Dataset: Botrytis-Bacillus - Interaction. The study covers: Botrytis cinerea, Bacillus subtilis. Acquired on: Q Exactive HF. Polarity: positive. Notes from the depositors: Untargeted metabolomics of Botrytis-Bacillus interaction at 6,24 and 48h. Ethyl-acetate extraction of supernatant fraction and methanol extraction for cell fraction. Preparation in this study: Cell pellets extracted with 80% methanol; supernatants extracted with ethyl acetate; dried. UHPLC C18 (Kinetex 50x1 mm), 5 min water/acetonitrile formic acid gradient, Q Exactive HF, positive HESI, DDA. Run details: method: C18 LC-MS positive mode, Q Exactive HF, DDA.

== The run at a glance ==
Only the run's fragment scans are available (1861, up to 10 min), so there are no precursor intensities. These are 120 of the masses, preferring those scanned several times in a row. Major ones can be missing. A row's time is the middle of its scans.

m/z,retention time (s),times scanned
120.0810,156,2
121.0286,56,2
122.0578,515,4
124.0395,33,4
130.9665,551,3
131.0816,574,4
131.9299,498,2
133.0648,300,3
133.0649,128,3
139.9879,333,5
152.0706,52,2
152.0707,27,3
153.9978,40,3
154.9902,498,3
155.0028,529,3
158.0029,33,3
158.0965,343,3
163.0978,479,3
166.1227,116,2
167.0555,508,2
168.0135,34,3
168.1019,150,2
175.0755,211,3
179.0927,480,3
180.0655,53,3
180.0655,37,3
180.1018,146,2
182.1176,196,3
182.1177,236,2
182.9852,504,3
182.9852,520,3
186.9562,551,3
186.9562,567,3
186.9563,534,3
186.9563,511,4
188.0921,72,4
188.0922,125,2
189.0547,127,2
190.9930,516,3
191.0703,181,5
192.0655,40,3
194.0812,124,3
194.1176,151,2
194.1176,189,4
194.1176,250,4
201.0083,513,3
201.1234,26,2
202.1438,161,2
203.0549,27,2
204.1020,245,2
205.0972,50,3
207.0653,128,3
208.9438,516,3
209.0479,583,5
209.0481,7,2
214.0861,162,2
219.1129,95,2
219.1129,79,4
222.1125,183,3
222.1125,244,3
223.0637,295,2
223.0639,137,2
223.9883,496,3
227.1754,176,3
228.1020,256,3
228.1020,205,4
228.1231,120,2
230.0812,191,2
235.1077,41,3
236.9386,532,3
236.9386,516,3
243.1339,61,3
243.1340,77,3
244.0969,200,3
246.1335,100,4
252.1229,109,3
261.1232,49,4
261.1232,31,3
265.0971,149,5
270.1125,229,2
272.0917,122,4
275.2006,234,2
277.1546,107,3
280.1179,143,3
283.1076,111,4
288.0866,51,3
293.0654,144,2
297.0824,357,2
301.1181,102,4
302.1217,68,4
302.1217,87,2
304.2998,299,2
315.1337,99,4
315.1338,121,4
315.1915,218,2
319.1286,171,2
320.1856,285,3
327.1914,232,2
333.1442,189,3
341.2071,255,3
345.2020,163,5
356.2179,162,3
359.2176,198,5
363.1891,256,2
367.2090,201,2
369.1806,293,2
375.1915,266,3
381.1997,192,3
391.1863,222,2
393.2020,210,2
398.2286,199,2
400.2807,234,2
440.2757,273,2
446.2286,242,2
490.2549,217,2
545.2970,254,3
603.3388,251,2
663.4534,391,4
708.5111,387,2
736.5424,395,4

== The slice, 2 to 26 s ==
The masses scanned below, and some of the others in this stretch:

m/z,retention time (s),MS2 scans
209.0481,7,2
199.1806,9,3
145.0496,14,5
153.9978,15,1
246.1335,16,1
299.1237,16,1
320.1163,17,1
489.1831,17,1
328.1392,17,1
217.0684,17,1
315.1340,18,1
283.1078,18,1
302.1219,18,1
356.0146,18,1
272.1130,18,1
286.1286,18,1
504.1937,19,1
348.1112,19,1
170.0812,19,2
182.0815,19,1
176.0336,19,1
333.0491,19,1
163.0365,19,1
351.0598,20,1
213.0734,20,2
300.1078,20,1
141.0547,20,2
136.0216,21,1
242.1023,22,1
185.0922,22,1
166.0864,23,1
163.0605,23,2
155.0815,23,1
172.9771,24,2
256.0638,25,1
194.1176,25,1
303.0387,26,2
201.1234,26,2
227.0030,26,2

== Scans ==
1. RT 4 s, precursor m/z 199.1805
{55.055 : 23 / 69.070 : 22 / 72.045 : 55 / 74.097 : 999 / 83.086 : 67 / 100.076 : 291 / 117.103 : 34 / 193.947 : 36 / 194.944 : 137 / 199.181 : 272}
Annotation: C11H23N2O+; most likely C11H22N2O as [M+H]+. No structure assigned. Confidence 0.95. Likely class: Organic carbonic acids and derivatives.
Peak assignments: 72.045 C3H6NO+ | 74.097 C4H12N+ | 83.086 C6H11+ | 100.076 C5H10NO+ (C6H13N lost) | 199.181 C11H23N2O+ (precursor)
Possible structures for C11H22N2O [M+H]+ (probability): 3-cyclohexyl-1,1-diethylurea, CCN(CC)C(=O)NC1CCCCC1 (0.20) | not listed (0.80)

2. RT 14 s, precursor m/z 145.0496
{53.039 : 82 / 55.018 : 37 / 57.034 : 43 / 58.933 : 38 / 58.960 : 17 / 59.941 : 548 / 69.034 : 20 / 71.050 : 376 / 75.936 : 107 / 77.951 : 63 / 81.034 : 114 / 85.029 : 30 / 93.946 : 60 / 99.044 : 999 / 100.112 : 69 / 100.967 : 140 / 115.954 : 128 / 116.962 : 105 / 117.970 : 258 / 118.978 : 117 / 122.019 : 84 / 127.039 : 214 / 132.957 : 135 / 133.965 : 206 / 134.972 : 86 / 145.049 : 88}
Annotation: Ion formula C6H9O4+; adduct and structure open. Possibly formed in the source. Much of the strong signal is not assigned to this ion.

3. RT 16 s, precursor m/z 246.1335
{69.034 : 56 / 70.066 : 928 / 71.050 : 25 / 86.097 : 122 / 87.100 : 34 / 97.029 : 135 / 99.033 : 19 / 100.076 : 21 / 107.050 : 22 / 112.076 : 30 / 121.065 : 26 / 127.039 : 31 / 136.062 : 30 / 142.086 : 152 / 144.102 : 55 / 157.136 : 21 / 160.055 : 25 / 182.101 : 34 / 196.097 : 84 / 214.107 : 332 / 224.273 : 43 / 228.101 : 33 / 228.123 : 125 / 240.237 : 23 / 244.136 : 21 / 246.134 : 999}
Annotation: Ion formula C11H20NO5+; adduct and structure open. Confidence 0.97.
Peak assignments: 69.034 C4H5O+ | 70.066 C4H8N+ | 86.097 C5H12N+ | 97.029 C5H5O2+ | 142.086 C7H12NO2+ | 144.102 C7H14NO2+ | 196.097 C10H14NO3+ | 214.107 C10H16NO4+ (CH4O lost) | 228.123 C11H18NO4+ (H2O lost) | 246.134 C11H20NO5+ (precursor)

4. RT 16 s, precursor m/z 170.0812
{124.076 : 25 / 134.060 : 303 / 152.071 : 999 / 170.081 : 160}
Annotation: [M+H]+ of C8H11NO3: pyridoxine, Cc1ncc(CO)c(CO)c1O. Confidence 0.91. Likely class: Pyridines and derivatives.
Peak assignments: 134.060 C8H8NO+ (2 H2O lost) | 152.071 C8H10NO2+ (H2O lost) | 170.081 C8H12NO3+ (precursor)
Possible structures for C8H11NO3 [M+H]+ (probability): pyridoxine, Cc1ncc(CO)c(CO)c1O (0.91) | not listed (0.09)

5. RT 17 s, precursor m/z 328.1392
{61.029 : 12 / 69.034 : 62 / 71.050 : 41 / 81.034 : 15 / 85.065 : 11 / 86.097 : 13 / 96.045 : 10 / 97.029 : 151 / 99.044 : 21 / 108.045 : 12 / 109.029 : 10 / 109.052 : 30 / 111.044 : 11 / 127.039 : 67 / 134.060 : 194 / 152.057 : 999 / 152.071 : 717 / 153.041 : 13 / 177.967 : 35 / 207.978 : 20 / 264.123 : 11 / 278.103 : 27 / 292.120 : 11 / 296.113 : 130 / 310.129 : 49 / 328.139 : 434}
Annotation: Ion formula C15H22NO7+; adduct and structure open. Confidence 1.00.
Peak assignments: 69.034 C4H5O+ | 71.050 C4H7O+ | 97.029 C5H5O2+ | 127.039 C6H7O3+ | 134.060 C8H8NO+ | 152.071 C8H10NO2+ | 296.113 C14H18NO6+ (CH4O lost) | 310.129 C15H20NO6+ (H2O lost) | 328.139 C15H22NO7+ (precursor)

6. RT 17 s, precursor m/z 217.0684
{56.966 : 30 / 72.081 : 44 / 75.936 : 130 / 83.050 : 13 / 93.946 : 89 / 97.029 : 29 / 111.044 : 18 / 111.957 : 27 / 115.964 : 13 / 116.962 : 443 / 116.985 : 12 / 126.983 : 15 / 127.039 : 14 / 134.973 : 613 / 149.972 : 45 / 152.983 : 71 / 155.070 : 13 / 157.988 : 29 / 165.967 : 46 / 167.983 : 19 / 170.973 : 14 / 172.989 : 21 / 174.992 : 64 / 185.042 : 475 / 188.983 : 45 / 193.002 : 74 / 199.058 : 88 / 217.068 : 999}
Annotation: Ion formula C7H14NaO6+; adduct and structure open. A better scan would help confirm this.

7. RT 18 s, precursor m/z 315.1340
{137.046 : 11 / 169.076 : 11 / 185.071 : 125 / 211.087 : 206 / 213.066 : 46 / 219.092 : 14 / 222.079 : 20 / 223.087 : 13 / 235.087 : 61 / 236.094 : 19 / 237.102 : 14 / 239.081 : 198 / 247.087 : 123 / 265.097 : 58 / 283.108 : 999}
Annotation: C17H19N2O4+; most likely C17H18N2O4 as [M+H]+. No structure assigned. Confidence 0.99. Likely class: Harmala alkaloids.
Peak assignments: 185.071 C11H9N2O+ | 211.087 C13H11N2O+ | 213.066 C12H9N2O2+ | 235.087 C15H11N2O+ | 239.081 C14H11N2O2+ (C3H8O2 lost) | 247.087 C16H11N2O+ | 265.097 C16H13N2O2+ | 283.108 C16H15N2O3+ (CH4O lost)
Possible structures for C17H18N2O4 [M+H]+ (probability): COC(CC(=O)c1nccc2c1[nH]c1ccccc12)C(O)CO (in silico) (0.18) | not listed (0.82)

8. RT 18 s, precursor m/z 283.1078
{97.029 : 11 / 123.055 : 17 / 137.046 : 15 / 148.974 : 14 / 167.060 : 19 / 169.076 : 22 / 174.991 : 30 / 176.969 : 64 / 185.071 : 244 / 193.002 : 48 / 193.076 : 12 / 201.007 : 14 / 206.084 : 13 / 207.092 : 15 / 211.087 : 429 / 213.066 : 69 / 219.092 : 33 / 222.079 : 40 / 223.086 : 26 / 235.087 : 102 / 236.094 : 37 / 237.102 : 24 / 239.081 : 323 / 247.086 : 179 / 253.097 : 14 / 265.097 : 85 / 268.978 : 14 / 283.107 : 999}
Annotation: Ion formula C16H15N2O3+; adduct and structure open. Confidence 1.00.
Peak assignments: 167.060 C11H7N2+ | 169.076 C11H9N2+ | 185.071 C11H9N2O+ (C5H6O2 lost) | 211.087 C13H11N2O+ (C3H4O2 lost) | 213.066 C12H9N2O2+ (C4H6O lost) | 219.092 C15H11N2+ (CH2O2 + H2O lost) | 223.086 C14H11N2O+ (C2H4O2 lost) | 235.087 C15H11N2O+ (CH4O2 lost) | 237.102 C15H13N2O+ (CH2O2 lost) | 239.081 C14H11N2O2+ (C2H4O lost) | 247.086 C16H11N2O+ (2 H2O lost) | 265.097 C16H13N2O2+ (H2O lost) | 283.107 C16H15N2O3+ (precursor)

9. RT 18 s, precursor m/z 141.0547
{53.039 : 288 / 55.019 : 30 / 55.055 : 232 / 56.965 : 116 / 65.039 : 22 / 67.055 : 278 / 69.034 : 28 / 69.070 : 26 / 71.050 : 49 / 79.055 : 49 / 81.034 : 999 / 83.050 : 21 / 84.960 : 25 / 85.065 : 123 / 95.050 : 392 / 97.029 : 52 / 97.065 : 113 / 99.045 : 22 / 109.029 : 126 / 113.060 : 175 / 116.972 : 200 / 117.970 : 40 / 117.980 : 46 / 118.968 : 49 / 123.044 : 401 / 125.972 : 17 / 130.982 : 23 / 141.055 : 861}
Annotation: Ion formula C7H9O3+; adduct and structure open. Confidence 1.00.
Peak assignments: 53.039 C4H5+ (C3H4O3 lost) | 55.055 C4H7+ (C3H2O3 lost) | 67.055 C5H7+ (C2H2O3 lost) | 71.050 C4H7O+ (C3H2O2 lost) | 79.055 C6H7+ (CH2O3 lost) | 81.034 C5H5O+ (C2H4O2 lost) | 85.065 C5H9O+ (C2O2 lost) | 95.050 C6H7O+ (CH2O2 lost) | 97.029 C5H5O2+ (C2H4O lost) | 97.065 C6H9O+ (CO2 lost) | 109.029 C6H5O2+ (CH4O lost) | 113.060 C6H9O2+ (CO lost) | 123.044 C7H7O2+ (H2O lost) | 141.055 C7H9O3+ (precursor)
Possible structures for C7H8O3 [M+H]+ (probability): COCc1ccc(C=O)o1 (0.10) | 4-methoxycyclohex-4-ene-1,2-dione, COC1=CCC(=O)C(=O)C1 (0.04) | 4-methoxycyclohex-4-ene-1,3-dione, COC1=CCC(=O)CC1=O (0.03) | not listed (0.83)

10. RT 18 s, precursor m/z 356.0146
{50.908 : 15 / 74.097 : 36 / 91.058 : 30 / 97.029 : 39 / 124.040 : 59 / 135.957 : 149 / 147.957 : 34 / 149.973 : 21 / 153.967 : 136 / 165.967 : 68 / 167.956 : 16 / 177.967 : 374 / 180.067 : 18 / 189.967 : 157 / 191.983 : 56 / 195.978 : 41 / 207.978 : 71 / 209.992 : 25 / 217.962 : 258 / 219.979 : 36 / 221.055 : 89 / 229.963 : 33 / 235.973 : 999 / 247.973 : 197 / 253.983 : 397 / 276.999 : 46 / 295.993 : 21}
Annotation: Likely inorganic or metal-containing ion. Confidence 0.80.

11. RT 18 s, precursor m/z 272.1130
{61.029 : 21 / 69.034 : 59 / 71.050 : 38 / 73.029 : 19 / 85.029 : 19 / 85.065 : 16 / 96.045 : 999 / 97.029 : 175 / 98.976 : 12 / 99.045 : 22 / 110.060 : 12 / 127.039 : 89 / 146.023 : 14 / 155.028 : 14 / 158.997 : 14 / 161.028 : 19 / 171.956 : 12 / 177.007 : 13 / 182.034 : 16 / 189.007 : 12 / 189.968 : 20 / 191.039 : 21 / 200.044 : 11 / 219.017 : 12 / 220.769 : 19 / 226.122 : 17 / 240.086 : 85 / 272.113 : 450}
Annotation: Ion formula C12H18NO6+; adduct and structure open. Confidence 0.99. Likely class: Organooxygen compounds.
Peak assignments: 69.034 C4H5O+ | 96.045 C5H6NO+ | 97.029 C5H5O2+ | 127.039 C6H7O3+ | 240.086 C11H14NO5+ (CH4O lost) | 272.113 C12H18NO6+ (precursor)
Possible structures (probability): COC1OC(C[n+]2cccc(O)c2)C(O)C(O)C1O as [M]+ (in silico) (0.12) | COC1OC(CO)C(O)C(O)C1n1ccc(=O)cc1 as [M+H]+ (0.09) | 6-(hydroxymethyl)-2-methoxy-5-pyridin-2-yloxyoxane-3,4-diol, COC1OC(CO)C(Oc2ccccn2)C(O)C1O as [M+H]+ (0.04) | not listed (0.75)

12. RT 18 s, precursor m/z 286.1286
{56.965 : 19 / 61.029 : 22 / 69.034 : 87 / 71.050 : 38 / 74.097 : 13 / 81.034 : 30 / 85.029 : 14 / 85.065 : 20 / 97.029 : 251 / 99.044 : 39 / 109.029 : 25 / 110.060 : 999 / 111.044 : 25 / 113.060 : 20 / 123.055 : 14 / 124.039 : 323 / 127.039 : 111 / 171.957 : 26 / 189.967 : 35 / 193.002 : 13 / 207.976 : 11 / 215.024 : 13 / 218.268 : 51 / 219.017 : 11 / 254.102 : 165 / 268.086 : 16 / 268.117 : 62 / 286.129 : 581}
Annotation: C13H20NO6+; most likely C13H19NO6 as [M+H]+. No structure assigned. Confidence 0.97.
Peak assignments: 69.034 C4H5O+ | 97.029 C5H5O2+ | 110.060 C6H8NO+ | 124.039 C6H6NO2+ | 127.039 C6H7O3+ | 254.102 C12H16NO5+ (CH4O lost) | 286.129 C13H20NO6+ (precursor)
Possible structures for C13H19NO6 [M+H]+ (probability): COC1C(CO)OC(Oc2ccc(N)cc2)C(O)C1O (0.05) | 2-(4-aminophenoxy)-6-(methoxymethyl)oxane-3,4,5-triol, COCC1OC(Oc2ccc(N)cc2)C(O)C(O)C1O (0.04) | COC1C(O)C(CO)OC(Oc2ccc(N)cc2)C1O (0.04) | not listed (0.87)

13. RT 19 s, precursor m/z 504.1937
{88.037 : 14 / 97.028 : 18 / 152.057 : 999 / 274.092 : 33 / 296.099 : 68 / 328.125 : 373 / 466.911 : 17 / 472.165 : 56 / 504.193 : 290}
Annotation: Ion formula probably C18H34NO15+. A better scan would help confirm this.

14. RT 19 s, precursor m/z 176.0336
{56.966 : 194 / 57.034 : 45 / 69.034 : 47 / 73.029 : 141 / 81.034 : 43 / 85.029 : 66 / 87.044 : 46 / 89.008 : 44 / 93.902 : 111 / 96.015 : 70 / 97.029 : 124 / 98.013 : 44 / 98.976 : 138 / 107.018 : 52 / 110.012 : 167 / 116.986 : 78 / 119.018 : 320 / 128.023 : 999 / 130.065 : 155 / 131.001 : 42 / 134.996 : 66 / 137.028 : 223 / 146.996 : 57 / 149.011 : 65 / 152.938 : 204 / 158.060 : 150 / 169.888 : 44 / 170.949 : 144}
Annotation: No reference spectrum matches. No formula scored well. Low-mass fragments fit 97.029 C5H5O2+, 85.029 C4H5O2+, 73.029 C3H5O2+.

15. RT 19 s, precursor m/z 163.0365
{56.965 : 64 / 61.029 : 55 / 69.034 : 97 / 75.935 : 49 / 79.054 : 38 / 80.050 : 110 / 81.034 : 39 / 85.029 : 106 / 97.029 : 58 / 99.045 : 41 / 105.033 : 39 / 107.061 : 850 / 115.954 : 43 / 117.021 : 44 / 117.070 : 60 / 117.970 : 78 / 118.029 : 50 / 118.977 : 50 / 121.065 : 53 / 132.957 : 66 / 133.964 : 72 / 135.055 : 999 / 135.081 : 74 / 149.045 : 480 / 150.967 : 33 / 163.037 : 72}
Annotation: Ion formula C7H8NaO3+; adduct and structure open. Another ion of the same compound would help confirm this. Much of the strong signal is not assigned to this ion.

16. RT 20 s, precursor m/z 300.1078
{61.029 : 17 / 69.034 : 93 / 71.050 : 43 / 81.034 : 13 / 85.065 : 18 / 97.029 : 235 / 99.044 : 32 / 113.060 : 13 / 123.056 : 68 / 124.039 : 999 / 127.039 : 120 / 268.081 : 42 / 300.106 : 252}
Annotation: Ion formula C13H18NO7+; adduct and structure open. Confidence 1.00.
Peak assignments: 69.034 C4H5O+ | 71.050 C4H7O+ | 97.029 C5H5O2+ | 124.039 C6H6NO2+ | 127.039 C6H7O3+ | 300.106 C13H18NO7+ (precursor)
Possible structures for C13H17NO7 [M+H]+ (probability): COC1OC(COC(=O)c2ccccn2)C(O)C(O)C1O (0.07) | COC1OC(COC(=O)c2cccnc2)C(O)C(O)C1O (in silico) (0.04) | not listed (0.89)

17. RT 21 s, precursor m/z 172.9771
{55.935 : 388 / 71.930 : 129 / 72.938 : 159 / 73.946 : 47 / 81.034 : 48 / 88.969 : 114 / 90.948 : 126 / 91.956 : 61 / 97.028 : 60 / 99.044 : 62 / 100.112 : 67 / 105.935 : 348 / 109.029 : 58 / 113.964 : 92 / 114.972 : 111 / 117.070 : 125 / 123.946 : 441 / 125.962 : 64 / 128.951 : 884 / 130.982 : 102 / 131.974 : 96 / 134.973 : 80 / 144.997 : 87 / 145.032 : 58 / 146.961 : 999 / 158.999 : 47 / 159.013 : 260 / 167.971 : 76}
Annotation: Likely inorganic or metal-containing ion. Confidence 0.80.

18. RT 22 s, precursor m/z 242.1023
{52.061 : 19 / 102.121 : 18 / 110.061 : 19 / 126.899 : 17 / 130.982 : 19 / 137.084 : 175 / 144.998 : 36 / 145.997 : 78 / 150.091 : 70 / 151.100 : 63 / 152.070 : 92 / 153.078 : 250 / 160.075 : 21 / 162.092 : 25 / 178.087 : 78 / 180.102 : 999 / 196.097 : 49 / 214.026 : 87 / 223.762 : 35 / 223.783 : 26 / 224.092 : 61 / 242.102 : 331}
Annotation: C11H16NO5+; most likely C11H15NO5 as [M+H]+. No structure assigned. Confidence 0.91.
Peak assignments: 137.084 C8H11NO+• | 150.091 C9H12NO+ (C2H4O4 lost) | 152.070 C8H10NO2+ (C3H6O3 lost) | 153.078 C8H11NO2+• | 178.087 C10H12NO2+ (CH2O2 + H2O lost) | 180.102 C10H14NO2+ (CH2O3 lost) | 196.097 C10H14NO3+ (CH2O2 lost) | 224.092 C11H14NO4+ (H2O lost) | 242.102 C11H16NO5+ (precursor)
Possible structures for C11H15NO5 [M+H]+ (probability): Cc1ncc(COC(=O)C(C)O)c(CO)c1O (0.10) | COc1ncc(C(O)C(O)CC(=O)O)cc1C (0.04) | Cc1ncc(CC(C)(O)C(=O)O)c(CO)c1O (in silico) (0.04) | not listed (0.82)

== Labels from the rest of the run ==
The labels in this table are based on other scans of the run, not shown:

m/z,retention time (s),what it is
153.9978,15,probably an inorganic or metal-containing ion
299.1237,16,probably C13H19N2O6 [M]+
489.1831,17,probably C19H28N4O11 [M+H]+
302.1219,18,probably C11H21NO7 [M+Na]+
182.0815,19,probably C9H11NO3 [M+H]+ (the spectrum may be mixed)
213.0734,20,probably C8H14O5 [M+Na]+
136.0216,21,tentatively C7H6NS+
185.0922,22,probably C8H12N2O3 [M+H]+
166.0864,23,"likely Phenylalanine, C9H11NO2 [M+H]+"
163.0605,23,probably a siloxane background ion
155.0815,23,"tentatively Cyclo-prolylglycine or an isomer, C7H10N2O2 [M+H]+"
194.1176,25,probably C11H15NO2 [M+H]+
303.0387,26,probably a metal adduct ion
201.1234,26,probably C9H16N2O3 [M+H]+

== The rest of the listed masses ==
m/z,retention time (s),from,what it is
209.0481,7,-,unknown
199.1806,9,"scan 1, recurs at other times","probably C11H22N2O [M+H]+ (perhaps background, or a peak's tail)"
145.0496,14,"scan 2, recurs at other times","probably C6H9O4+ (the spectrum may be mixed) (perhaps background, or a peak's tail)"
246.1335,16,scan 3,C11H20NO5+
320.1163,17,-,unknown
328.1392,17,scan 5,C15H22NO7+
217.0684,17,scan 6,probably C7H14NaO6+
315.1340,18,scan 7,probably C17H18N2O4 [M+H]+
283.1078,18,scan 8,C16H15N2O3+
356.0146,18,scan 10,probably an inorganic or metal-containing ion
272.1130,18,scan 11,C12H18NO6+
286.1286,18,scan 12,probably C13H19NO6 [M+H]+
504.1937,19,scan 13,tentatively C18H34NO15+
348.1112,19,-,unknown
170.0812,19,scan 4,"pyridoxine, C8H11NO3 [M+H]+"
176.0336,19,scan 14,unknown
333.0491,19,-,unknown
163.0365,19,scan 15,probably C7H8NaO3+ (the spectrum may be mixed)
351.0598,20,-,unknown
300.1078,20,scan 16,C13H18NO7+
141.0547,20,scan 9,C7H9O3+
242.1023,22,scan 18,probably C11H15NO5 [M+H]+
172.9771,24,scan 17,probably an inorganic or metal-containing ion
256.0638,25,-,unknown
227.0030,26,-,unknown